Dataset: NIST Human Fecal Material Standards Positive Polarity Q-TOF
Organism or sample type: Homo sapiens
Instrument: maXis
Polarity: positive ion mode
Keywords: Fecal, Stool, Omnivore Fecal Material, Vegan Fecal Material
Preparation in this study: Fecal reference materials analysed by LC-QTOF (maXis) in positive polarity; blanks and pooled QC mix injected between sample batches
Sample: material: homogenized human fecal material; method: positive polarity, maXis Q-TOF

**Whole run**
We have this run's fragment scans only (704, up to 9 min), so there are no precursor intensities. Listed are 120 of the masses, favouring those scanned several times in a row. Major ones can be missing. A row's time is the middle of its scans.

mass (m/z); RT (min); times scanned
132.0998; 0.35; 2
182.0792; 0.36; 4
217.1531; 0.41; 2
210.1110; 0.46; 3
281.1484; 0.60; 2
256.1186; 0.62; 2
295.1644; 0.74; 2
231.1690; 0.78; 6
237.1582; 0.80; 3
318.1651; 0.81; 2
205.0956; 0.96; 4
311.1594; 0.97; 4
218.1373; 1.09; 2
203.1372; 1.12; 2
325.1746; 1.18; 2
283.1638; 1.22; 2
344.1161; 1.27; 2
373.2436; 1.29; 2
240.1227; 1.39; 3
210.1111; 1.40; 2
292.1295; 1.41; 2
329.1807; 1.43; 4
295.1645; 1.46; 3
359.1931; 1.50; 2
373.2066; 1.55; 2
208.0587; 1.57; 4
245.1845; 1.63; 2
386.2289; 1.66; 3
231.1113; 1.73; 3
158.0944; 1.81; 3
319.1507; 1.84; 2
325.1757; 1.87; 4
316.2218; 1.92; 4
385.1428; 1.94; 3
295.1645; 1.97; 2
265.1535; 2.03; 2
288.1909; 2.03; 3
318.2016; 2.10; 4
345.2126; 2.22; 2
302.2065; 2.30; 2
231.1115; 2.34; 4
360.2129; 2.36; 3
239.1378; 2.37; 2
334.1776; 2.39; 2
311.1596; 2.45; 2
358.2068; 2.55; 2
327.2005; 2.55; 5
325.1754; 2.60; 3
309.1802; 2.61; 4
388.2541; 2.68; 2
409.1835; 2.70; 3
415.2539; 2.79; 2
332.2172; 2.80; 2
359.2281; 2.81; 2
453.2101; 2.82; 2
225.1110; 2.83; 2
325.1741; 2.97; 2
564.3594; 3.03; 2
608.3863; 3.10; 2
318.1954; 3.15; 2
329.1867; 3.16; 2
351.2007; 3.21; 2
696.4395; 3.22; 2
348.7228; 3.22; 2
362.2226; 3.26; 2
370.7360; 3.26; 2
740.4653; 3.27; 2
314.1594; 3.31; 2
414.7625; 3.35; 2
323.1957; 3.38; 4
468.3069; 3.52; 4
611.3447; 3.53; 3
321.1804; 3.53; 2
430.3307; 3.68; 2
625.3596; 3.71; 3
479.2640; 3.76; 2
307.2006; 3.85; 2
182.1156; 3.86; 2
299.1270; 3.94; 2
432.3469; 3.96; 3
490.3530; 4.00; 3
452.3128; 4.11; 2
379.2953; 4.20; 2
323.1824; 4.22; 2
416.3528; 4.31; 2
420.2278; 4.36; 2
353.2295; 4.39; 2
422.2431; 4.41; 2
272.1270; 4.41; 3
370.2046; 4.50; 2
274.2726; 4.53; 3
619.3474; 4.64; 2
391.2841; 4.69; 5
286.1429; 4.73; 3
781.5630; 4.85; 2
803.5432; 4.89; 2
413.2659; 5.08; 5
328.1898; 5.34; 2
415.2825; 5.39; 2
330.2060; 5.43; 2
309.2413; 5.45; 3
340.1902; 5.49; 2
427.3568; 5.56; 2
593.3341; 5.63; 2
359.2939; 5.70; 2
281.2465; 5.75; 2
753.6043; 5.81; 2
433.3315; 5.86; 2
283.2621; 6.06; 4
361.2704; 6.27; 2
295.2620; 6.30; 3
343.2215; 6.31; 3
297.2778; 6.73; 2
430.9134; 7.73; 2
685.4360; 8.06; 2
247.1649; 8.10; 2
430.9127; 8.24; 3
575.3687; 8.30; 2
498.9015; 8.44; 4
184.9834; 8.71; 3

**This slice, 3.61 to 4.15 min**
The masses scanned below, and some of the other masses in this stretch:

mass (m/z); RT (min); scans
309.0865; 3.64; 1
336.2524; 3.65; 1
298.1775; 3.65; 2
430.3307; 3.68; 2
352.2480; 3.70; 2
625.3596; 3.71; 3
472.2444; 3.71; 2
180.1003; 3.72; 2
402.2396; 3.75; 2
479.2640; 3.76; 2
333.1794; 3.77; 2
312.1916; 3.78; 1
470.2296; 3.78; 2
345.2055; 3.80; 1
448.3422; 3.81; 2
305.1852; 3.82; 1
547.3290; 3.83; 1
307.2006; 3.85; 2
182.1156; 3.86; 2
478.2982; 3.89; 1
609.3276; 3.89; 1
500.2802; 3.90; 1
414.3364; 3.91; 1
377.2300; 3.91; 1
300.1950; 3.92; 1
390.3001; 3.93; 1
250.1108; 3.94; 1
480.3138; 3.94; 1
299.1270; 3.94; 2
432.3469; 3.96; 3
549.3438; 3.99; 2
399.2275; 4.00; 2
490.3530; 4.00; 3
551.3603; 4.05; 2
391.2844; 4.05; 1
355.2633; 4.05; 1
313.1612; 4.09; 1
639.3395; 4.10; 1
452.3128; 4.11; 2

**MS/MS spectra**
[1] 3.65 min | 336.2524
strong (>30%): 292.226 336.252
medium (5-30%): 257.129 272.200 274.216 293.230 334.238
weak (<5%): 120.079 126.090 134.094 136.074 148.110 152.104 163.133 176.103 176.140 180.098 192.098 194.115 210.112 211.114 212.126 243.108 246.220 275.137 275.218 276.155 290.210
Ion formula C20H34NO3+; adduct and structure open.
Assigned peaks: 120.079: C8H10N+; 126.090: C7H12NO+; 134.094: C9H12N+; 136.074: C8H10NO+; 148.110: C10H14N+; 152.104: C9H14NO+; 163.133: C8H19O3+; 176.103: C11H14NO+; 176.140: C12H18N+; 194.115: C11H16NO2+; 210.112: C11H16NO3+; 212.126: C11H18NO3+; 246.220: C17H28N+ loss of C3H6O3; 272.200: C18H26NO+; 274.216: C18H28NO+ loss of C2H6O2; 290.210: C18H28NO2+ loss of C2H6O; 292.226: C18H30NO2+ loss of C2H4O; 336.252: C20H34NO3+ (precursor)

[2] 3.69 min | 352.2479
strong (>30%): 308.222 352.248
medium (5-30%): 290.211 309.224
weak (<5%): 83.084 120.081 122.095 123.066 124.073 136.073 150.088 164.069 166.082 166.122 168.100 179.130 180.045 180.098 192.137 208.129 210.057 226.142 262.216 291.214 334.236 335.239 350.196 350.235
Ion formula C20H34NO4+; adduct and structure open.
Assigned peaks: 120.081: C8H10N+; 122.095: C8H12N+; 136.073: C8H10NO+; 166.122: C10H16NO+; 226.142: C12H20NO3+; 262.216: C17H28NO+ loss of C3H6O3; 290.211: C18H28NO2+ loss of C2H6O2; 308.222: C18H30NO3+ loss of C2H4O; 334.236: C20H32NO3+ loss of H2O; 352.248: C20H34NO4+ (precursor)

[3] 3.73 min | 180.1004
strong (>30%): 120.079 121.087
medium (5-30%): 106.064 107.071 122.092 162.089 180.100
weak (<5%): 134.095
Ion formula C10H14NO2+; adduct and structure open. Likely class: Pyridines and derivatives.
Assigned peaks: 106.064: C7H8N+ loss of C3H6O2; 120.079: C8H10N+ loss of C2H4O2; 134.095: C9H12N+ loss of CH2O2; 162.089: C10H12NO+ loss of H2O; 180.100: C10H14NO2+ (precursor)

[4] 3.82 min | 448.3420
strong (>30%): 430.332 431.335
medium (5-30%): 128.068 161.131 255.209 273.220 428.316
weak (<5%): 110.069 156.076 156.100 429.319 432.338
Ion formula C27H46NO4+; adduct and structure open. Likely class: Steroids and steroid derivatives.
Assigned peaks: 128.068: C6H10NO2+; 156.100: C8H14NO2+; 161.131: C12H17+; 255.209: C19H27+; 273.220: C19H29O+; 430.332: C27H44NO3+ loss of H2O

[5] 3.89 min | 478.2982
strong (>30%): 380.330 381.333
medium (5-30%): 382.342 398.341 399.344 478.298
Tentative composition C27H44NO4S+. Likely class: Steroids and steroid derivatives.
Assigned peaks: 380.330: C27H42N+ loss of H2O4S; 382.342: C27H44N+ loss of O4S; 398.341: C27H44NO+ loss of SO3; 478.298: C27H44NO4S+ (precursor)

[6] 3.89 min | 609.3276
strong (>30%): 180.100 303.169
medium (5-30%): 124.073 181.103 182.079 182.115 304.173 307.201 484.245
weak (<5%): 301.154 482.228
Likely formula C33H44N4O7 ([M+H]+, ion C33H45N4O7+). Likely class: Tetrapyrroles and derivatives.
Assigned peaks: 180.100: C10H14NO2+; 182.079: C9H12NO3+; 182.115: C10H16NO2+

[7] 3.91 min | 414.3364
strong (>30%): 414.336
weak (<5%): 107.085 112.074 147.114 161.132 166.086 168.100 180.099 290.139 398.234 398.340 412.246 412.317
Tentative composition C27H44NO2+.
Assigned peaks: 107.085: C8H11+; 112.074: C6H10NO+; 147.114: C11H15+; 161.132: C12H17+; 166.086: C9H12NO2+; 168.100: C9H14NO2+; 180.099: C10H14NO2+; 414.336: C27H44NO2+ (precursor)
Structure candidates for C27H43NO2 [M+H]+, most likely first: Ebeiedinone, CC1CCC2C(C)C3CCC4C(CC5C4CC(=O)C4CC(O)CCC45C)C3CN2C1 (0.21); CC(C)CCCC(C)C1CCC2C3CC(=O)C4=CC(=NO)CCC4(C)C3CCC12C (0.07); Petiline, CC1CCC(C(C)C2CCC3C4CC(=O)C5CC(O)CCC5(C)C4CCC23C)=NC1 (0.04); other (0.68)

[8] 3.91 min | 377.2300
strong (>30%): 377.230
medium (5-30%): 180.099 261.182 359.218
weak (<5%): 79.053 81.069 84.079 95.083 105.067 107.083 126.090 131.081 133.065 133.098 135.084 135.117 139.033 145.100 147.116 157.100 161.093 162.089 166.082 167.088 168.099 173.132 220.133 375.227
Losses from the precursor: H2O to 359.218. Fragments with one fitting formula: 147.116 C11H15+, 145.100 C11H13+, 135.117 C10H15+, 84.079 C5H10N+. No formula scored well. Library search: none.

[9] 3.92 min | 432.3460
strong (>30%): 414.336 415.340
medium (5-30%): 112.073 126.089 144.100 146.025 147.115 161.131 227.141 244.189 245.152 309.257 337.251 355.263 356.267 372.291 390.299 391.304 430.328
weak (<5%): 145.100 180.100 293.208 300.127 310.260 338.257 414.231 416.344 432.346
Likely formula C27H45NO3 ([M+H]+, ion C27H46NO3+). Likely class: Steroids and steroid derivatives.
Assigned peaks: 112.073: C6H10NO+; 126.089: C7H12NO+; 144.100: C7H14NO2+; 147.115: C11H15+; 161.131: C12H17+; 180.100: C10H14NO2+; 227.141: C16H19O+; 244.189: C13H26NO3+; 245.152: C16H21O2+; 337.251: C24H33O+; 355.263: C24H35O2+; 390.299: C24H40NO3+ loss of C3H6; 414.336: C27H44NO2+ loss of H2O; 432.346: C27H46NO3+ (precursor)
Structure candidates for C27H45NO3 [M+H]+, most likely first: CC(C)NC(=O)CCC(C)C1CCC2C3CCC4CC(O)CCC4(C)C3CC(=O)C12C (0.36); CC(=CCC(=O)NC(C)C)C1CCC2C3C(O)CC4CC(O)CCC4(C)C3CCC12C (in silico) (0.06); CC(C)NC1CCC2(C)C(CC(=O)C3C2CCC2(C)C(C(C)CCC(=O)O)CCC32)C1 (0.04); other (0.54)

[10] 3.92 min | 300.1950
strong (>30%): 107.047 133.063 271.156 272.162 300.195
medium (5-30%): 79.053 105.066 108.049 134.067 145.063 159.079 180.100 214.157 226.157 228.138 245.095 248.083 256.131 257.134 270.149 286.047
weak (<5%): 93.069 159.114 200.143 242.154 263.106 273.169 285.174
Ion formula C19H26NO2+; adduct and structure open.
Assigned peaks: 79.053: C6H7+; 93.069: C7H9+; 107.047: C7H7O+; 133.063: C9H9O+; 145.063: C10H9O+; 159.079: C11H11O+; 159.114: C12H15+; 180.100: C10H14NO2+; 200.143: C14H18N+; 214.157: C15H20N+ loss of C4H6O2; 226.157: C16H20N+ loss of C3H6O2; 228.138: C15H18NO+ loss of C4H8O; 242.154: C16H20NO+ loss of C3H6O; 256.131: C16H18NO2+ loss of C3H8; 270.149: C17H20NO2+ loss of C2H6; 272.162: C17H22NO2+ loss of C2H4; 300.195: C19H26NO2+ (precursor)

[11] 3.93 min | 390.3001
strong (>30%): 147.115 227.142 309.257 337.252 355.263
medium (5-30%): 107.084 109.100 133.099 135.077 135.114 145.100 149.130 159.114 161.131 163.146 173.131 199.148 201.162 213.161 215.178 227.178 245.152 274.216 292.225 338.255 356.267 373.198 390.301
Ion formula C24H40NO3+; adduct and structure open. Likely class: Steroids and steroid derivatives. Possibly formed in the source.
Assigned peaks: 107.084: C8H11+; 109.100: C8H13+; 133.099: C10H13+; 135.077: C9H11O+; 135.114: C10H15+; 145.100: C11H13+; 147.115: C11H15+; 149.130: C11H17+; 159.114: C12H15+; 161.131: C12H17+; 163.146: C12H19+; 173.131: C13H17+; 199.148: C15H19+; 201.162: C15H21+; 213.161: C16H21+; 215.178: C16H23+; 227.178: C17H23+; 245.152: C16H21O2+; 274.216: C18H28NO+; 292.225: C18H30NO2+ loss of C6H10O; 309.257: C23H33+; 337.252: C24H33O+ loss of 2 H2O + NH3; 355.263: C24H35O2+ loss of H2O + NH3

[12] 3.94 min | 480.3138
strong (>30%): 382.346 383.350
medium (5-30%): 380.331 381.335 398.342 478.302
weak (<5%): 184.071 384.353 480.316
Candidate ion formulas, none certain: C27H46NO4S+ 0.41. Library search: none.

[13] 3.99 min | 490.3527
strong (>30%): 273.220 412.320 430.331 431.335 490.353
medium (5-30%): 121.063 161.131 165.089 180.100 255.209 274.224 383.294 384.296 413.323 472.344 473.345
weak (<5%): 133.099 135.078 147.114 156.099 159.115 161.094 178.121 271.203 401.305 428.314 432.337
Likely formula C29H47NO5 ([M+H]+, ion C29H48NO5+). Likely class: Steroids and steroid derivatives.
Assigned peaks: 121.063: C8H9O+; 135.078: C9H11O+; 147.114: C11H15+; 161.094: C11H13O+; 161.131: C12H17+; 165.089: C10H13O2+; 180.100: C10H14NO2+; 255.209: C19H27+; 273.220: C19H29O+; 383.294: C26H39O2+; 412.320: C27H42NO2+ loss of C2H6O3; 430.331: C27H44NO3+ loss of C2H4O2; 490.353: C29H48NO5+ (precursor)
Structure candidates for C29H47NO5 [M+H]+, most likely first: CC(=O)OC1CC(CO)CNC12OC1CC3C4CCC5CC(O)CCC5(C)C4CCC3(C)C1C2C (in silico) (0.15); CC(=O)OC1CCC2(C)C(CCC3C2CCC2(C)C3CC3OC4(NCC(CO)CC4O)C(C)C32)C1 (in silico) (0.03); other (0.82)

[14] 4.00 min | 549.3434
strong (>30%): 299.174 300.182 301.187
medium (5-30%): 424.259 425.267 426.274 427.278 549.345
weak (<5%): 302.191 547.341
Likely formula C32H44N4O4 ([M+H]+, ion C32H45N4O4+). Likely class: Tetrapyrroles and derivatives. A better scan would help confirm this.

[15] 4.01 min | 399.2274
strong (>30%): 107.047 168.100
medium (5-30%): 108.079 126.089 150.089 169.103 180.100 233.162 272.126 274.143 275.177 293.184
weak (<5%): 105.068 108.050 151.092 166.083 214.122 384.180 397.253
Likely formula C23H30N2O4 ([M+H]+, ion C23H31N2O4+).
Assigned peaks: 105.068: C8H9+; 107.047: C7H7O+; 108.079: C7H10N+; 126.089: C7H12NO+; 150.089: C9H12NO+; 166.083: C9H12NO2+; 168.100: C9H14NO2+; 180.100: C10H14NO2+; 233.162: C14H21N2O+; 272.126: C16H18NO3+; 274.143: C16H20NO3+; 275.177: C21H23+

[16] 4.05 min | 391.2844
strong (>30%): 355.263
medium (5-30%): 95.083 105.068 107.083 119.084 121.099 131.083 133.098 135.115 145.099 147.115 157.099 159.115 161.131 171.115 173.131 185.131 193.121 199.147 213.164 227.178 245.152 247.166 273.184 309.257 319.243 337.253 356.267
Likely formula C24H38O4 ([M+H]+, ion C24H39O4+). Likely class: Steroids and steroid derivatives. A better scan would help confirm this.
Assigned peaks: 95.083: C7H11+; 105.068: C8H9+; 107.083: C8H11+; 119.084: C9H11+; 121.099: C9H13+; 131.083: C10H11+; 133.098: C10H13+; 135.115: C10H15+; 145.099: C11H13+; 147.115: C11H15+; 157.099: C12H13+; 159.115: C12H15+; 161.131: C12H17+; 171.115: C13H15+; 173.131: C13H17+; 185.131: C14H17+; 193.121: C12H17O2+; 199.147: C15H19+; 213.164: C16H21+; 227.178: C17H23+; 245.152: C16H21O2+; 247.166: C16H23O2+; 273.184: C18H25O2+; 309.257: C23H33+; 337.253: C24H33O+ loss of 3 H2O; 355.263: C24H35O2+ loss of 2 H2O
Structure candidates, most likely first: CC(CCC(=O)O)C1CCC2C3CC(=O)C4CC(O)CCC4(C)C3CCC12C as [M+H]+ (0.14); 3beta,7beta-Dihydroxychol-5-en-24-oic Acid, CC(CCC(=O)O)C1CCC2C3C(O)C=C4CC(O)CCC4(C)C3CCC12C as [M+H]+ (0.06); Muricholic acid, CC(CCC(=O)O)C1CCC2C3C(O)C(O)C4CC(O)CCC4(C)C3CCC12C as [M+H-H2O]+ (0.04); 12alpha-hydroxy-3-oxo-5beta-cholan-24-oate, CC(CCC(=O)O)C1CCC2C3CCC4CC(=O)CCC4(C)C3CC(O)C12C as [M+H]+ (0.03); other (0.73)

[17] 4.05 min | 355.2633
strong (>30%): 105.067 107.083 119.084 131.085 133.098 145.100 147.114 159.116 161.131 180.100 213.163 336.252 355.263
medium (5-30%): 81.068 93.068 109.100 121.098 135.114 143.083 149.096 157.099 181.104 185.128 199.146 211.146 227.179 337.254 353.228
Comes out with scan 16, and together they fit one molecule, C24H38O4, as [M+H]+ there and [M+H-2H2O]+ here. Without that clue: Fragments with one fitting formula: 161.131 C12H17+, 159.116 C12H15+. No formula scored well. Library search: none.

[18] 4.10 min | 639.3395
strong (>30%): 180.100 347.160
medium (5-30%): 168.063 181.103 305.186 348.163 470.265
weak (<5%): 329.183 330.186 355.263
Likely formula C34H46N4O8 ([M+H]+, ion C34H47N4O8+). Likely class: Tetrapyrroles and derivatives.
Assigned peaks: 168.063: C8H10NO3+; 180.100: C10H14NO2+

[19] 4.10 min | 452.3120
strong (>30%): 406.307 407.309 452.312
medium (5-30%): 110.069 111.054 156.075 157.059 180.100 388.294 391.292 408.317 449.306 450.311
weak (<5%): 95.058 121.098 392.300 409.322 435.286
Likely formula C24H41N3O5 ([M+H]+, ion C24H42N3O5+).
Assigned peaks: 110.069: C5H8N3+; 111.054: C5H7N2O+; 156.075: C6H10N3O2+; 157.059: C6H9N2O3+; 180.100: C10H14NO2+; 388.294: C23H38N3O2+ loss of CH2O2 + H2O; 391.292: C23H39N2O3+ loss of CH3NO2; 406.307: C23H40N3O3+ loss of CH2O2; 408.317: C23H42N3O3+ loss of CO2; 452.312: C24H42N3O5+ (precursor)
Structure candidates for C24H41N3O5 [M+H]+, most likely first: O=C(O)CCCCCCCCCCCCCCCCC(=O)NC(Cc1cnc[nH]1)C(=O)O (in silico) (0.17); other (0.83)

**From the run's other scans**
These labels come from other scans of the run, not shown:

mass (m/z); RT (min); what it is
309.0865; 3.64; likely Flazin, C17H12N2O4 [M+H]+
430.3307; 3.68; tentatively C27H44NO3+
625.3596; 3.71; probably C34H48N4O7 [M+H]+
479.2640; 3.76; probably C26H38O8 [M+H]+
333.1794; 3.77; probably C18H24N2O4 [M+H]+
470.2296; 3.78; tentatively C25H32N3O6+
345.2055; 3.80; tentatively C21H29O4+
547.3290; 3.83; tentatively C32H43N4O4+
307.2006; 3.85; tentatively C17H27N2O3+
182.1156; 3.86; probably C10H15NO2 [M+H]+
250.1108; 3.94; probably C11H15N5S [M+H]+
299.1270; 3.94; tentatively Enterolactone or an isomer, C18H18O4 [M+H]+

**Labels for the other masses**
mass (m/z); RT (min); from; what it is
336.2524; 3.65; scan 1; C20H34NO3+
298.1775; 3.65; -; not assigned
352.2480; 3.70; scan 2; C20H34NO4+
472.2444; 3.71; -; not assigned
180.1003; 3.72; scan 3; C10H14NO2+
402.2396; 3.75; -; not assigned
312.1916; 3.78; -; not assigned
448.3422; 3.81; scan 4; C27H46NO4+
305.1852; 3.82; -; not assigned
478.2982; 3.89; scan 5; tentatively C27H44NO4S+
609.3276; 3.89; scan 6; probably C33H44N4O7 [M+H]+
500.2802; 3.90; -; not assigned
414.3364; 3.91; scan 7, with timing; probably [M+H-H2O]+ of the molecule that gives 432.3469 (C27H45NO3)
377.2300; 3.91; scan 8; not assigned
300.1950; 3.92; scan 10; C19H26NO2+
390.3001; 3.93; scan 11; C24H40NO3+
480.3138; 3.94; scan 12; not assigned
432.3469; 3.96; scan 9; probably C27H45NO3 [M+H]+
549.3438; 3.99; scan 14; probably C32H44N4O4 [M+H]+
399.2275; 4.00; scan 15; probably C23H30N2O4 [M+H]+
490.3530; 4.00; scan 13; probably C29H47NO5 [M+H]+
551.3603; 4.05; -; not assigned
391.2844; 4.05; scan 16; probably C24H38O4 [M+H]+
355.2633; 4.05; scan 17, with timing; probably [M+H-2H2O]+ of the molecule that gives 391.2844 (C24H38O4)
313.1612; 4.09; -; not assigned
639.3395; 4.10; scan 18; probably C34H46N4O8 [M+H]+
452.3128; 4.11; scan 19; probably C24H41N3O5 [M+H]+

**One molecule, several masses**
- At 3.96 min, 2 masses probably come from one molecule, C27H45NO3: 432.3469 [M+H]+ and 414.3364 [M+H-H2O]+.
- At 4.05 min, 2 masses probably come from one molecule, C24H38O4: 391.2844 [M+H]+ and 355.2633 [M+H-2H2O]+.